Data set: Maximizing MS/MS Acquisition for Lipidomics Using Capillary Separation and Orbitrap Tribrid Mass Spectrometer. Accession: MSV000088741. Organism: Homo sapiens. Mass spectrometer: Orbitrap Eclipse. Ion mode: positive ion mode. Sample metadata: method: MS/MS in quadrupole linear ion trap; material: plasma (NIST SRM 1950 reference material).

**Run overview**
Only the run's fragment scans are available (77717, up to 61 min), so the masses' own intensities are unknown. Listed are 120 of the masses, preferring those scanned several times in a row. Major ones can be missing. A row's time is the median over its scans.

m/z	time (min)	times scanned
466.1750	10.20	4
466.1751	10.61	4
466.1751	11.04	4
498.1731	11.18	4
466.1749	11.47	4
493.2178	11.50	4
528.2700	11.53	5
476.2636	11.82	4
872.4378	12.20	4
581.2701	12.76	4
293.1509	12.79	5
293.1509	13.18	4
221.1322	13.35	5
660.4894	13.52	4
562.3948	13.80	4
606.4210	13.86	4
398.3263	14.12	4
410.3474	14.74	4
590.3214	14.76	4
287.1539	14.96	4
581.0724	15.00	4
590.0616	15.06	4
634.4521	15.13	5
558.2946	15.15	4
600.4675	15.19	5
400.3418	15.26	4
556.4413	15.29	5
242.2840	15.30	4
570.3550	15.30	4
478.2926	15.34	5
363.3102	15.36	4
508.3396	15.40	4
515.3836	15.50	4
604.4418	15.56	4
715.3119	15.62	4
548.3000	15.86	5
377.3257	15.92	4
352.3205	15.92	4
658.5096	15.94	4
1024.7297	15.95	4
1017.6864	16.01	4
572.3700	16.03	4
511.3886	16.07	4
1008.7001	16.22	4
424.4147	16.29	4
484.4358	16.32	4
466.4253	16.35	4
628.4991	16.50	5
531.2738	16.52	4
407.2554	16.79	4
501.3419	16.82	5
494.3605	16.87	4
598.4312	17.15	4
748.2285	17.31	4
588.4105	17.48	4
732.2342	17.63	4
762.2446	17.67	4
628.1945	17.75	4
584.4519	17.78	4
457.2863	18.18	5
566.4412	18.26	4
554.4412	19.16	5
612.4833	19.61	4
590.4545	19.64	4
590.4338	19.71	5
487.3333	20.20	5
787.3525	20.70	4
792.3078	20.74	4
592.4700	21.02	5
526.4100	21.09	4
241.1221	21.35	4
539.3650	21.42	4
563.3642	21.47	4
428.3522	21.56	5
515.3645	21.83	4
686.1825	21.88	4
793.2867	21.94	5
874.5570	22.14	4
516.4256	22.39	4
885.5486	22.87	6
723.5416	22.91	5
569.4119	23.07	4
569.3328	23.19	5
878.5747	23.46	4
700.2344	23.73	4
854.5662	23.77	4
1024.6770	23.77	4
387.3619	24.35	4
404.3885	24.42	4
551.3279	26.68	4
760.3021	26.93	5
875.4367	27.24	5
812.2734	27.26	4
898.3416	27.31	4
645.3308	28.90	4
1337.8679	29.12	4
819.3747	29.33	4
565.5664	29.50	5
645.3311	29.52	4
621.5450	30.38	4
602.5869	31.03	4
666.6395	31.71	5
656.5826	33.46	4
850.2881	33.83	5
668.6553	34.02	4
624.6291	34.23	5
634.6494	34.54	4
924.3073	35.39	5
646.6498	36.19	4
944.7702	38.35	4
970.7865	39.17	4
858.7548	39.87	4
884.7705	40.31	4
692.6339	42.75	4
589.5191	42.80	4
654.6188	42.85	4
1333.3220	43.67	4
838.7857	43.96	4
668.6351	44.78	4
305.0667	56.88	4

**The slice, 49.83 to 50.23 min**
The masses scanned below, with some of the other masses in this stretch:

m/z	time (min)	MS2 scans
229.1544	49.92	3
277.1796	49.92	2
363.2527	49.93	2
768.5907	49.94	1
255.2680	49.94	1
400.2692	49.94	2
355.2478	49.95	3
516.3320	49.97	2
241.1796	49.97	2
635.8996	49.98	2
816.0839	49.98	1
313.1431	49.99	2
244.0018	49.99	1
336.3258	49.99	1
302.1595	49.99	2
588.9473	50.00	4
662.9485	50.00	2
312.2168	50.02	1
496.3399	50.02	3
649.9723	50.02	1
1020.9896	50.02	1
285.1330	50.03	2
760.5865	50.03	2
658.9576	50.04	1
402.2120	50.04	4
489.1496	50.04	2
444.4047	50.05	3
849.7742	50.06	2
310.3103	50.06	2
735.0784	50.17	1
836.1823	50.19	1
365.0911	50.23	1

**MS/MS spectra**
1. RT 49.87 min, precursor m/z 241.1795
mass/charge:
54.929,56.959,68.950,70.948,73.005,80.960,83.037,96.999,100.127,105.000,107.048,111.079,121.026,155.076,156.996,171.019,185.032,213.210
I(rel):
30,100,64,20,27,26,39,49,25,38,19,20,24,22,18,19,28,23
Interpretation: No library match. No confident formula.

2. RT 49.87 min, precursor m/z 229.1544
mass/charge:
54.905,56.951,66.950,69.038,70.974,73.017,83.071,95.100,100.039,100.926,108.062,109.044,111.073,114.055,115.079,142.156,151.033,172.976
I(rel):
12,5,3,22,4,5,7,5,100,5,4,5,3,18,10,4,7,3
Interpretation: Ion formula probably C11H21N2O3+. Estimated probability 0.59.
Peak formulas, by exact mass: m/z 100.039 C4H6NO2+ | m/z 114.055 C5H8NO2+

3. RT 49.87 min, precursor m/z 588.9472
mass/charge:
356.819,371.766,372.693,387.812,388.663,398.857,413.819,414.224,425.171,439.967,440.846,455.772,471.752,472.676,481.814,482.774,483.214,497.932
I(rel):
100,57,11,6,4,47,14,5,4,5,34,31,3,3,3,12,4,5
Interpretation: Reads as inorganic or metal-containing ion. Estimated probability 0.65.

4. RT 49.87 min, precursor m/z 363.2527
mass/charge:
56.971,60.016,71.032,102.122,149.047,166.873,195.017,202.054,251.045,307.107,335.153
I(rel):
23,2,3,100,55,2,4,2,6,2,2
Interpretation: Composition C22H35O4+; not identified further. A better scan would help confirm this. Much of the strong signal is not assigned to this ion.

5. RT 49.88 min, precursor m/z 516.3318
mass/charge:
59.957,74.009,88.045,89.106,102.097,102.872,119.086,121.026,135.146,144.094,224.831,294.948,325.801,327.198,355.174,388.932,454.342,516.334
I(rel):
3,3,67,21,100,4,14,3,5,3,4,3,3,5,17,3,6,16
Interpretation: Ion formula probably C30H46NO6+. A better scan would help confirm this. Much of the strong signal is not assigned to this ion.

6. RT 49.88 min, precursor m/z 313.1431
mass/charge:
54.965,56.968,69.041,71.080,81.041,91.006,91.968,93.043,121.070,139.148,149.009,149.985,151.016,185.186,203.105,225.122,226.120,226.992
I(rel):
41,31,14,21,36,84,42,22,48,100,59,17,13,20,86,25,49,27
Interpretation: Ion formula probably C19H21O4+. Much of the strong signal is not assigned to this ion.

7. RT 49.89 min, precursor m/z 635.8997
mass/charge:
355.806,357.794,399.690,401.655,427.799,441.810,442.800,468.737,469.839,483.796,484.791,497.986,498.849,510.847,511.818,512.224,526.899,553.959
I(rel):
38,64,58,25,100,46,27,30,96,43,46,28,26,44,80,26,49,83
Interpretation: Reads as inorganic or metal-containing ion. Estimated probability 0.65.

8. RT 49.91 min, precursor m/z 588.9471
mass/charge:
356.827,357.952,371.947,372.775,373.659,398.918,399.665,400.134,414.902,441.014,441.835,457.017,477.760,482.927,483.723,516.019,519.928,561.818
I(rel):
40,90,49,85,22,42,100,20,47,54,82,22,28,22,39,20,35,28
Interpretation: Reads as inorganic or metal-containing ion. Estimated probability 0.65.

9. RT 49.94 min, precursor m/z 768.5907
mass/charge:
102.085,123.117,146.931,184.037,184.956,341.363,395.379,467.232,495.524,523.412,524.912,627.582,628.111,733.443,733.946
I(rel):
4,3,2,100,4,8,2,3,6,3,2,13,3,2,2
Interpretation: Ion formula probably C44H83NO7P+. Estimated probability 0.57. Likely class: Glycerophospholipids.
Peak formulas, by exact mass: m/z 184.037 C4H11NO5P+ | m/z 627.582 C39H80O3P+

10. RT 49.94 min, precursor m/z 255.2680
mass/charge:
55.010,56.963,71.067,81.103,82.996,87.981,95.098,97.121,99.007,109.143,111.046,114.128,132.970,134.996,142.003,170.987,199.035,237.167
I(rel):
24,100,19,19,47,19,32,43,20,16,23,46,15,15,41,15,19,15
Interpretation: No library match. No confident formula.

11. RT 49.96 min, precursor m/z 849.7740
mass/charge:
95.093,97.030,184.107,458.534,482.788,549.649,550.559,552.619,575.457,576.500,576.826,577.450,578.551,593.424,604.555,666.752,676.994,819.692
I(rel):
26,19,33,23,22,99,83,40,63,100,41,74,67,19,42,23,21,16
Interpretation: Ion formula probably C53H102NO6+. The selected precursor is its M+1 isotope peak.

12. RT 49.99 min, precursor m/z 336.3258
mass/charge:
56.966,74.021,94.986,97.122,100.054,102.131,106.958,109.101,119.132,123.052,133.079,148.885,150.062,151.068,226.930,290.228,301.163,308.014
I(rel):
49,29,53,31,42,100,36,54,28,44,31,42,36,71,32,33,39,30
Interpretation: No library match. No confident formula.

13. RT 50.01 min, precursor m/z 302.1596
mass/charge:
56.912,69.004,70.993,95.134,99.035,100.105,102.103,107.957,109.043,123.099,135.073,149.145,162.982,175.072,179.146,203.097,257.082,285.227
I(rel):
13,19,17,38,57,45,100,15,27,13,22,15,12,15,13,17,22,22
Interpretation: Composition C14H24NO6+; not identified further. A better scan would help confirm this. Much of the strong signal is not assigned to this ion.

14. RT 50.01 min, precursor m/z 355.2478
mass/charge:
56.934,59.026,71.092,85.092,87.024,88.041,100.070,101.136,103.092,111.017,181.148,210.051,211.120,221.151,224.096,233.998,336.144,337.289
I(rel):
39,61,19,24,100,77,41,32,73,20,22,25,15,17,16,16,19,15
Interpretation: Reads as siloxane background ion. A better scan would help confirm this. Estimated probability 0.93.

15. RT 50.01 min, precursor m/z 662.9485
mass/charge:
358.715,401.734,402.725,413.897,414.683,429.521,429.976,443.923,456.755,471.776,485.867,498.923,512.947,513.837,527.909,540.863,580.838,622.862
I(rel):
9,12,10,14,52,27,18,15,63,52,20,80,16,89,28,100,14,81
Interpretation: Reads as inorganic or metal-containing ion. Estimated probability 0.65.

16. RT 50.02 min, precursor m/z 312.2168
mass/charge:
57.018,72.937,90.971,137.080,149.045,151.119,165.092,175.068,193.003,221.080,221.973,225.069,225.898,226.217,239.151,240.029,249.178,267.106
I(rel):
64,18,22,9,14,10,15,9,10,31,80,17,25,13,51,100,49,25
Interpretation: Ion formula probably C17H30NO4+. Much of the strong signal is not assigned to this ion.

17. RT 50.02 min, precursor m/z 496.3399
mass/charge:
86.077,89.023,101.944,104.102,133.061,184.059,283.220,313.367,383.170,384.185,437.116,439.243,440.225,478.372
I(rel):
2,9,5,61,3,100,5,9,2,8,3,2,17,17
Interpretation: Ion formula probably C24H51NO7P+. Estimated probability 0.90. Likely class: Glycerophospholipids.
Peak formulas, by exact mass: m/z 89.023 C3H5O3+ | m/z 184.059 C8H10NO4+

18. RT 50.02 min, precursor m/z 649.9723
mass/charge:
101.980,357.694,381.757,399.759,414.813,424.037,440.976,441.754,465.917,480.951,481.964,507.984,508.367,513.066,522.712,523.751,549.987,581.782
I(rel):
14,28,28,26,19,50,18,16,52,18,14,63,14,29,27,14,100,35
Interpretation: Reads as inorganic or metal-containing ion. Estimated probability 0.65.

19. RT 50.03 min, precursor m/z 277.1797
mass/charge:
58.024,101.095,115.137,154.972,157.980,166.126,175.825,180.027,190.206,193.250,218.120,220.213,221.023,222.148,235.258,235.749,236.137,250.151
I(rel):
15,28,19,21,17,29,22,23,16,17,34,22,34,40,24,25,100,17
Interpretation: Ion formula probably C17H25O3+. Much of the strong signal is not assigned to this ion.

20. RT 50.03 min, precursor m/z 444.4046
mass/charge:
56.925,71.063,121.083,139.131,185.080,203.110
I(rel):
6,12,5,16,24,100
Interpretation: Ion formula probably C26H54NO4+. A better scan would help confirm this. Much of the strong signal is not assigned to this ion.

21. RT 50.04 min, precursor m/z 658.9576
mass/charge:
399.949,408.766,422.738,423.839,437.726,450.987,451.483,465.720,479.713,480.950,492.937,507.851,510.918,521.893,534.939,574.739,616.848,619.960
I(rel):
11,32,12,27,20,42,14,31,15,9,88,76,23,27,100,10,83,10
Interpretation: Reads as inorganic or metal-containing ion. Estimated probability 0.65.

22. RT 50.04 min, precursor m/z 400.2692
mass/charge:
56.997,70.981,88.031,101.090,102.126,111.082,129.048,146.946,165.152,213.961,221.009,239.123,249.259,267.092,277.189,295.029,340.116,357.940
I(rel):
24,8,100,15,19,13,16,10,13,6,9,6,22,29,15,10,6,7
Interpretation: Ion formula probably C21H38NO6+.

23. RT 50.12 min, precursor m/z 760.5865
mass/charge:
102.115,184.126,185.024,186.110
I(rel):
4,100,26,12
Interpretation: Composition C42H83NO8P+; not identified further. A better scan would help confirm this.

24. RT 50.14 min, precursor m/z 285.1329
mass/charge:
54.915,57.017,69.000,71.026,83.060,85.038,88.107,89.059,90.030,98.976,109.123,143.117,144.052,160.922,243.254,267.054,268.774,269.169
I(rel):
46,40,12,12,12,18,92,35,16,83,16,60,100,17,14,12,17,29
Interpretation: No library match. No confident formula.

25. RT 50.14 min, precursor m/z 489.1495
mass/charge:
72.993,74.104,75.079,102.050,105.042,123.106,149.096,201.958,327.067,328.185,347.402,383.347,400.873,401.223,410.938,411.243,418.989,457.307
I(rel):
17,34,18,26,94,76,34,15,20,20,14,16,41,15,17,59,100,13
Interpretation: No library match. No confident formula.

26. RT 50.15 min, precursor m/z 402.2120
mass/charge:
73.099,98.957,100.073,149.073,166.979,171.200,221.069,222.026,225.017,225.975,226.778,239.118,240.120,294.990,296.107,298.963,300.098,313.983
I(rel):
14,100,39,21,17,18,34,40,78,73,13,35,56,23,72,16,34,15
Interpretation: Reads as siloxane background ion. A better scan would help confirm this. Estimated probability 0.93.

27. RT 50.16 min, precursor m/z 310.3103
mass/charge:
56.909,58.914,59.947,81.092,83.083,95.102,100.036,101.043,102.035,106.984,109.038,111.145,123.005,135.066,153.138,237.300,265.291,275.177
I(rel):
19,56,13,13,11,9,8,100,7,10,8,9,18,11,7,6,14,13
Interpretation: Ion formula probably C20H40NO+. Much of the strong signal is not assigned to this ion.

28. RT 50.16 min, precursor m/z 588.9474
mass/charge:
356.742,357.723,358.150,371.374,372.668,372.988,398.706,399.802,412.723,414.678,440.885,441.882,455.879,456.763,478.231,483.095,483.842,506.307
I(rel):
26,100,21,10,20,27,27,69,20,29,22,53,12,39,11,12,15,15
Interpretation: Reads as inorganic or metal-containing ion. Estimated probability 0.65.

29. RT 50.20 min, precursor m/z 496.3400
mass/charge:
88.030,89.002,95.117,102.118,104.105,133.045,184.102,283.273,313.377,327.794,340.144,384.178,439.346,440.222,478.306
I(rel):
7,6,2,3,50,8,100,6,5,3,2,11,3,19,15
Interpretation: Ion formula probably C24H51NO7P+.

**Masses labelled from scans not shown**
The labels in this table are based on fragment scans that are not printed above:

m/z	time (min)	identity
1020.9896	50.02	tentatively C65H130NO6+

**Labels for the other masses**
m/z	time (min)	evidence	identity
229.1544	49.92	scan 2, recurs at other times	tentatively C11H21N2O3+ (perhaps background, or a peak's tail)
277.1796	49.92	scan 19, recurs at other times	tentatively C17H25O3+ (the spectrum may be mixed) (perhaps background, or a peak's tail)
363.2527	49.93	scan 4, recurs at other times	probably C22H35O4+ (the spectrum may be mixed) (perhaps background, or a peak's tail)
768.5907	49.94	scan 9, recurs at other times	tentatively C44H83NO7P+ (perhaps background, or a peak's tail)
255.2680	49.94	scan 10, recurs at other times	unlabelled (perhaps background, or a peak's tail)
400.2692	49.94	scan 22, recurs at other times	tentatively C21H38NO6+ (perhaps background, or a peak's tail)
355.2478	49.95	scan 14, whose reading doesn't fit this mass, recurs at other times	unlabelled (perhaps background, or a peak's tail)
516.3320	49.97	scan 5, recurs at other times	tentatively C30H46NO6+ (the spectrum may be mixed) (perhaps background, or a peak's tail)
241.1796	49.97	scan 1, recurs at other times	unlabelled (perhaps background, or a peak's tail)
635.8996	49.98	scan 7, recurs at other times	probably an inorganic or metal-containing ion (perhaps background, or a peak's tail)
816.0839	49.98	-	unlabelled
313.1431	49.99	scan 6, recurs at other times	tentatively C19H21O4+ (the spectrum may be mixed) (perhaps background, or a peak's tail)
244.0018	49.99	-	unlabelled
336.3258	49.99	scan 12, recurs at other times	unlabelled (perhaps background, or a peak's tail)
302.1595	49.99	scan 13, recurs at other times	probably C14H24NO6+ (the spectrum may be mixed) (perhaps background, or a peak's tail)
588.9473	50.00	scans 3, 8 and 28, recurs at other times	probably an inorganic or metal-containing ion (perhaps background, or a peak's tail)
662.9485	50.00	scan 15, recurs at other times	probably an inorganic or metal-containing ion (perhaps background, or a peak's tail)
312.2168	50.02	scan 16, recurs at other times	tentatively C17H30NO4+ (the spectrum may be mixed) (perhaps background, or a peak's tail)
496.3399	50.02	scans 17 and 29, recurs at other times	tentatively C24H51NO7P+ (perhaps background, or a peak's tail)
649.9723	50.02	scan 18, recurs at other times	probably an inorganic or metal-containing ion (perhaps background, or a peak's tail)
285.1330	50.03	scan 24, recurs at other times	unlabelled (perhaps background, or a peak's tail)
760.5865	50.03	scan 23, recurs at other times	probably C42H83NO8P+ (perhaps background, or a peak's tail)
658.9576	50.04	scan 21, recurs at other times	probably an inorganic or metal-containing ion (perhaps background, or a peak's tail)
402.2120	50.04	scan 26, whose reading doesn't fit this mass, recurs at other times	unlabelled (perhaps background, or a peak's tail)
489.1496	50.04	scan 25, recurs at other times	unlabelled (perhaps background, or a peak's tail)
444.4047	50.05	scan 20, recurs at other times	tentatively C26H54NO4+ (the spectrum may be mixed) (perhaps background, or a peak's tail)
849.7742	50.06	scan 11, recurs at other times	perhaps an isotope peak of C53H102NO6+ (perhaps background, or a peak's tail)
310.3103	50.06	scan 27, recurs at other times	tentatively C20H40NO+ (the spectrum may be mixed) (perhaps background, or a peak's tail)
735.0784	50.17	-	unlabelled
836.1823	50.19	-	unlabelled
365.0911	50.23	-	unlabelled